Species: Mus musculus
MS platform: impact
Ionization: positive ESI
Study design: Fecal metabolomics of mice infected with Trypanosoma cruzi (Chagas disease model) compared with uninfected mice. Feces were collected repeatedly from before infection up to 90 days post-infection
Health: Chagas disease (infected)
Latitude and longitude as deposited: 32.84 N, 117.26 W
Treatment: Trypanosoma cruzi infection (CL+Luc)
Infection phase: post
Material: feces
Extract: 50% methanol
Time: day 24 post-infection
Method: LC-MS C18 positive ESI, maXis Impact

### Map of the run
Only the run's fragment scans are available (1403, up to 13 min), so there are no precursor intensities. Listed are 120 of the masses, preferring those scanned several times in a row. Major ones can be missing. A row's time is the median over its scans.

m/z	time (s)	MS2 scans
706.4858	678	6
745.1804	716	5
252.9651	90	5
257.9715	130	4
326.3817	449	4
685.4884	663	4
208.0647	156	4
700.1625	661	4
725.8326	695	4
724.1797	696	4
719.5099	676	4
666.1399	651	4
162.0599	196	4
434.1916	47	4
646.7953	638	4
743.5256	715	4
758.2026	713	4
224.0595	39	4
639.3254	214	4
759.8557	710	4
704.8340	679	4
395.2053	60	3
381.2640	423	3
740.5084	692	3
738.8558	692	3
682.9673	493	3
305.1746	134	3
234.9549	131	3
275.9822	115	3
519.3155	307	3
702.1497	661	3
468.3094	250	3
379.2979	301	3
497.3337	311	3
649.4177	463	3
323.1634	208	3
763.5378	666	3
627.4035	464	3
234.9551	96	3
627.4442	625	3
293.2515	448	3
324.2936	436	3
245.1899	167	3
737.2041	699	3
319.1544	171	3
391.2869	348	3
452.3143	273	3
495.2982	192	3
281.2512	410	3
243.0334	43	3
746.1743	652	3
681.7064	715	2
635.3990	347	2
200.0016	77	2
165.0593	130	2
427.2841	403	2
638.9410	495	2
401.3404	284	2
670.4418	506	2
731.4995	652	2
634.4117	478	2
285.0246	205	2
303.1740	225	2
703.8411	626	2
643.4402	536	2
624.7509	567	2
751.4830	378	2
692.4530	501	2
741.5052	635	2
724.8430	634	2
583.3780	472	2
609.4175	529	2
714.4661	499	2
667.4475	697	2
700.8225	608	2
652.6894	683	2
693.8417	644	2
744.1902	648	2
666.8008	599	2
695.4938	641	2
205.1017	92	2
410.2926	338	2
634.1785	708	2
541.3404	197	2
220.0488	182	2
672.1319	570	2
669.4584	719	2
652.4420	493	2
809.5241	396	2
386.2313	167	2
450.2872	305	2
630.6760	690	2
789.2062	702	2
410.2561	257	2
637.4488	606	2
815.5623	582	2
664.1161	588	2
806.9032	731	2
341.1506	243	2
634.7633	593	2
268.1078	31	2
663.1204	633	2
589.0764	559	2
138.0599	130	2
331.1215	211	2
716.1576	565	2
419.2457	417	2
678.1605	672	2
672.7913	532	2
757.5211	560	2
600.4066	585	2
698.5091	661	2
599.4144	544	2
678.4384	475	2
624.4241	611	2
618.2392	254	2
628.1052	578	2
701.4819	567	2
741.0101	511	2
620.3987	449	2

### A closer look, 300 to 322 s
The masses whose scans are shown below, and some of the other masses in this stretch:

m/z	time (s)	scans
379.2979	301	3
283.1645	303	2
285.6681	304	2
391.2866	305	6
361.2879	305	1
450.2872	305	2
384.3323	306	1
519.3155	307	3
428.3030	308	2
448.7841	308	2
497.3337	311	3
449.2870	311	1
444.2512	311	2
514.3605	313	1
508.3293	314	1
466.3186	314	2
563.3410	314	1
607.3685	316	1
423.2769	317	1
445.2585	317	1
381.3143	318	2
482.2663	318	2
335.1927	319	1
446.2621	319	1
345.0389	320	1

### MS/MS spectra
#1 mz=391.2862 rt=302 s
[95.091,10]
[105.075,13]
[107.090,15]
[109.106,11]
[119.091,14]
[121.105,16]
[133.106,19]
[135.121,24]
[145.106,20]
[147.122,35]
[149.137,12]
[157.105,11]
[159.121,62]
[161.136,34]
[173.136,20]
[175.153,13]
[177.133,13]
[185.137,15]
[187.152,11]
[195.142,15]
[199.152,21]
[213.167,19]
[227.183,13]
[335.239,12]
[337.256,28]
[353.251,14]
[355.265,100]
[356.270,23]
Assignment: Ion formula C24H39O4+; adduct and structure open. A better scan would help confirm this. Some main peaks are unassigned, so the spectrum may be mixed.

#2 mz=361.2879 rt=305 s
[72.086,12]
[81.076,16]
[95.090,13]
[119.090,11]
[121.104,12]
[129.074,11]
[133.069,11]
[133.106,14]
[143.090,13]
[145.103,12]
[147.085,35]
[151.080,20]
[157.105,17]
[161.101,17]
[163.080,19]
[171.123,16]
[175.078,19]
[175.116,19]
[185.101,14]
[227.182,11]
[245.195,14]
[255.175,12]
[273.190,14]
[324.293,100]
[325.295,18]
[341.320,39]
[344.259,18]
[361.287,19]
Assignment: Ion formula probably C22H37N2O2+. A better scan would help confirm this. Some main peaks are unassigned, so the spectrum may be mixed.

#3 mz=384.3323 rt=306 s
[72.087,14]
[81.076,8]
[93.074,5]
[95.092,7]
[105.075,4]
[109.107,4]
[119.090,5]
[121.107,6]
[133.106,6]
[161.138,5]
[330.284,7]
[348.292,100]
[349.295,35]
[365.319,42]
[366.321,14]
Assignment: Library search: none. No formula scored well.

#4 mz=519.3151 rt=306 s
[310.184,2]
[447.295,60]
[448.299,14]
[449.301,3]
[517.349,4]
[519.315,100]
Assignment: Ion formula probably C24H48NaO10+. Another ion of the same compound would help confirm this. Confidence 0.69.

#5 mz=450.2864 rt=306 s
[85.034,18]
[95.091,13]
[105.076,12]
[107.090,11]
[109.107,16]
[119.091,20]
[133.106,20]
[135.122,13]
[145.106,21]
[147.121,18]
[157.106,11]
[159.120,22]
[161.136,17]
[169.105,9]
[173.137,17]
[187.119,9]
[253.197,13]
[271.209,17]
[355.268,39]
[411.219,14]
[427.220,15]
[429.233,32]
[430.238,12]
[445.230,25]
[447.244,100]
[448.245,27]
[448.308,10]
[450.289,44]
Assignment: Ion formula probably C23H41NNaO6+. Another ion of the same compound would help confirm this. Some main peaks are unassigned, so the spectrum may be mixed.

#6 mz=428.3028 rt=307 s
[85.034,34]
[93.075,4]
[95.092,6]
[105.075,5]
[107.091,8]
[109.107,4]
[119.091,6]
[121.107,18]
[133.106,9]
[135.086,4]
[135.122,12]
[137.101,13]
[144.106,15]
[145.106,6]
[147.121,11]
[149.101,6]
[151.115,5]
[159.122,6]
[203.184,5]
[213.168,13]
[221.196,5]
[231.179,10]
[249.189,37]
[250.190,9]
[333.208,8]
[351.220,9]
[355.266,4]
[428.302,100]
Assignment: Ion formula probably C23H42NO6+. A better scan would help confirm this. Some main peaks are unassigned, so the spectrum may be mixed.

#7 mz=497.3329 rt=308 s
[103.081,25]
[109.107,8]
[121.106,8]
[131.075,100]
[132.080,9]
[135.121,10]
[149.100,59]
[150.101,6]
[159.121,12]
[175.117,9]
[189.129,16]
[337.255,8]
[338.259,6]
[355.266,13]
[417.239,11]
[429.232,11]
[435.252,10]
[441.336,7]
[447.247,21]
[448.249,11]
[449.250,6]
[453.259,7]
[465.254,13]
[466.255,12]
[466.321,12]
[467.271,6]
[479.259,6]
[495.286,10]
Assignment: Ion formula probably C24H49O10+. Another ion of the same compound would help confirm this. Some main peaks are unassigned, so the spectrum may be mixed.

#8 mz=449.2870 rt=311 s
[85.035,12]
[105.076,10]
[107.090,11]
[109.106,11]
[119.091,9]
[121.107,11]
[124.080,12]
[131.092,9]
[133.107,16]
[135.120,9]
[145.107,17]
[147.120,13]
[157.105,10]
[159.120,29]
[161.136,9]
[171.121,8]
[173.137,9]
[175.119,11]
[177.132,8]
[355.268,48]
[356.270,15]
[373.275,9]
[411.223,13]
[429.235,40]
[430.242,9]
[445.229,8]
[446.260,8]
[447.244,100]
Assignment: Ion formula probably C24H42NaO6+. Another ion of the same compound would help confirm this. Some main peaks are unassigned, so the spectrum may be mixed.

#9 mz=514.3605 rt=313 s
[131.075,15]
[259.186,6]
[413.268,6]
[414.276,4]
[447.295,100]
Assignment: Ion C24H52NO10+, likely [M+NH4]+ of C24H48O10; structure open. A better scan would help confirm this. Confidence 0.72.
Peak formulas, by exact mass: 414.276: C18H40NO9+ loss of C6H12O; 447.295: C23H43O8+
Possible structures for C24H48O10 [M+NH4]+ (probability): CC(O)COC(C)COC(C)COC(C)COC(C)COC(C)COC(C)COC(C)C(=O)O (in silico), p=13%; other, p=87%

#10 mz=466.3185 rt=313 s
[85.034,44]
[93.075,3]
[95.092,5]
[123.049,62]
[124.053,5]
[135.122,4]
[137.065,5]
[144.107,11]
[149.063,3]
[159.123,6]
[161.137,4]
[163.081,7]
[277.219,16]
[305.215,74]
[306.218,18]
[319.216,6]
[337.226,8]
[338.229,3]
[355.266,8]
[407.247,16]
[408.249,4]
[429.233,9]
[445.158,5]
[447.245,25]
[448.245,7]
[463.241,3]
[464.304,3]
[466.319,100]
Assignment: Ion C26H44NO6+, likely [M+H]+ of C26H43NO6; structure open.

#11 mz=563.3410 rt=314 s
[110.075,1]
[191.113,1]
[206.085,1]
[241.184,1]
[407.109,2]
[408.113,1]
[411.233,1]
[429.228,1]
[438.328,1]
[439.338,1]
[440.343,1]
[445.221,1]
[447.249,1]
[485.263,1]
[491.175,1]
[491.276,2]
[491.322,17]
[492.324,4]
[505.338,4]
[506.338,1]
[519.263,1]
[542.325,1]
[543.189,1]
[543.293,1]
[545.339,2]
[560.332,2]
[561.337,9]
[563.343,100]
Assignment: Ion formula probably C27H51N2O8S+. A better scan would help confirm this. Confidence 0.60.
Peak formulas, by exact mass: 206.085: C8H16NO3S+; 440.343: C25H46NO5+ loss of C2H5NO3S; 485.263: C25H41O7S+; 491.322: C24H47N2O6S+ loss of C3H4O2; 505.338: C25H49N2O6S+ loss of C2H2O2; 563.343: C27H51N2O8S+ (precursor)
Possible structures for C27H50N2O8S [M+H]+ (probability): C[N+](C)(C)CC(CC(=O)[O-])OC(=O)CCCCCCCC=CCCCCCCCC(=O)NCCS(=O)(=O)O (in silico), p=12%; other, p=88%

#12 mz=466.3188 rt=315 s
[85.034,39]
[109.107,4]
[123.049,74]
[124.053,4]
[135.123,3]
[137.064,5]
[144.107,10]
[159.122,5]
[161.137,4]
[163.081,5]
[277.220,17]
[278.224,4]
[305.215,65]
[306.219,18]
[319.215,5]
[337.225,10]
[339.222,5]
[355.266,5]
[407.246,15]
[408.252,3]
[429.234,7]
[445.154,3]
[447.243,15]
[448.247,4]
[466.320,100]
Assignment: Ion C26H44NO6+, likely [M+H]+ of C26H43NO6; structure open.

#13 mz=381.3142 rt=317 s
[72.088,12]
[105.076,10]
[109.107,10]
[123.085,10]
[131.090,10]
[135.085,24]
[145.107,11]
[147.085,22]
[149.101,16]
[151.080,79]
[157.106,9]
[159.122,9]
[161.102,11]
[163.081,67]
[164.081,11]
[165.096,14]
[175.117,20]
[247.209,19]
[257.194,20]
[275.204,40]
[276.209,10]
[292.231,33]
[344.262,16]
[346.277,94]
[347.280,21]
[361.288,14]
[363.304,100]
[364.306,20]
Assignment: Ion formula probably C22H41N2O3+. A better scan would help confirm this. Some main peaks are unassigned, so the spectrum may be mixed.

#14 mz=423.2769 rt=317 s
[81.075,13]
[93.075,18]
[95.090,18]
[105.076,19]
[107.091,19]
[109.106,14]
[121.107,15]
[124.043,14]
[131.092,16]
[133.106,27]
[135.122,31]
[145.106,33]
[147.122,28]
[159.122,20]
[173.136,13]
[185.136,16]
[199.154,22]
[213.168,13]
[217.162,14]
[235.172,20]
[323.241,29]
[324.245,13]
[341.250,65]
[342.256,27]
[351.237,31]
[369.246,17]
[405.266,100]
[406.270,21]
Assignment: Ion formula C24H39O6+; adduct and structure open. A better scan would help confirm this.

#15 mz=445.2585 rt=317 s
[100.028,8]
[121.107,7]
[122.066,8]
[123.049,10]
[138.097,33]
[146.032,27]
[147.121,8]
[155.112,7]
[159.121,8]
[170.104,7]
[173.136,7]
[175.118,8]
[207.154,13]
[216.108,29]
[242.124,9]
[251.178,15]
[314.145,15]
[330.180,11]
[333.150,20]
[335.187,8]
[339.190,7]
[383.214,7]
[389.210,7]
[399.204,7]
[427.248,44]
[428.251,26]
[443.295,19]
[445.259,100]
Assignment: Ion formula probably C26H37O6+. A better scan would help confirm this.

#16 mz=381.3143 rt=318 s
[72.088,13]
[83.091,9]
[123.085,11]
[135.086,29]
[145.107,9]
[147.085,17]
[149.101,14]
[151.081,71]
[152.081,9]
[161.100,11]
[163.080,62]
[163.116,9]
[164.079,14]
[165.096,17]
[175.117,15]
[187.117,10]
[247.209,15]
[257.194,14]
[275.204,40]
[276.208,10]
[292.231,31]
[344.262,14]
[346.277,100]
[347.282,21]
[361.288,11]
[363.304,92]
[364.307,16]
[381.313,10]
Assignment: Ion formula probably C22H41N2O3+. A better scan would help confirm this. Some main peaks are unassigned, so the spectrum may be mixed.

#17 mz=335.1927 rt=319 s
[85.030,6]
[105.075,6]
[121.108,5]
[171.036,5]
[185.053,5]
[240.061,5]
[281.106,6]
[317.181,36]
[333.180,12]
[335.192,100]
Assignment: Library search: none. No formula scored well. Mass differences fit H2O to 317.181. Fragments with one fitting formula: 85.030 C4H5O2+.

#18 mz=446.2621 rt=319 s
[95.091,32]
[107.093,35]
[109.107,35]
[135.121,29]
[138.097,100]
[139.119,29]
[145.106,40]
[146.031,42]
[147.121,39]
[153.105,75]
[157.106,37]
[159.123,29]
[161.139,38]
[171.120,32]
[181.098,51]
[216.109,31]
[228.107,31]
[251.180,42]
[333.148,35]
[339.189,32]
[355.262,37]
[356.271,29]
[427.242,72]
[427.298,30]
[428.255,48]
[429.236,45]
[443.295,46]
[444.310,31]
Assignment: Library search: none. No formula scored well. Mass differences fit NH3 to 429.236, H2O to 428.255. Fragments with one fitting formula: 153.105 C8H13N2O+.

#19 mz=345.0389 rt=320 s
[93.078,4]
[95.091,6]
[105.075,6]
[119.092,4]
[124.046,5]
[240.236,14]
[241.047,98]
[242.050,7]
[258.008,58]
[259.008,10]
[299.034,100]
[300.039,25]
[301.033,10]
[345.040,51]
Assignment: Ion C16H13N2O3S2+, likely [M+H]+ of C16H12N2O3S2; structure open. Confidence 0.80.
Peak formulas, by exact mass: 258.008: C13H8NOS2+ loss of C3H5NO2; 299.034: C15H11N2OS2+ loss of CH2O2; 345.040: C16H13N2O3S2+ (precursor)
Possible structures for C16H12N2O3S2 [M+H]+ (probability): COc1ccc2c(ccc3nc(C4=NC(C(=O)O)CS4)sc32)c1 (in silico), p=9%; O=C(O)C1CSC(C2=NC3=CC(C=c4cc(O)ccc4=C3)S2)=N1, p=3%; other, p=88%

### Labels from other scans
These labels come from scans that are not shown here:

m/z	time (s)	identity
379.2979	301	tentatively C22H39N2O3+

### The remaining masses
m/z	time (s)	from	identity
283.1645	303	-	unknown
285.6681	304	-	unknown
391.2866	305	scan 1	probably C24H39O4+ (the spectrum may be mixed)
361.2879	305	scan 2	tentatively C22H37N2O2+ (the spectrum may be mixed)
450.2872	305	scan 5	tentatively C23H41NNaO6+ (the spectrum may be mixed)
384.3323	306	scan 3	unknown
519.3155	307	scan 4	tentatively C24H48NaO10+
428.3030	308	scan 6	tentatively C23H42NO6+ (the spectrum may be mixed)
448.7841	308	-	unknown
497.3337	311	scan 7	tentatively C24H49O10+ (the spectrum may be mixed)
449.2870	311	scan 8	tentatively C24H42NaO6+ (the spectrum may be mixed)
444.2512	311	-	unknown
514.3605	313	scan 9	probably C24H48O10 [M+NH4]+
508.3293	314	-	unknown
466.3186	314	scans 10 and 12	probably C26H43NO6 [M+H]+
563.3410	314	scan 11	tentatively C27H51N2O8S+
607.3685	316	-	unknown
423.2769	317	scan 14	probably C24H39O6+
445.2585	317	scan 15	tentatively C26H37O6+
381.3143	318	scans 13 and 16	tentatively C22H41N2O3+ (the spectrum may be mixed)
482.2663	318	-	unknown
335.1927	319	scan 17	unknown
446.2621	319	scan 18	unknown
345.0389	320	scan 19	probably C16H12N2O3S2 [M+H]+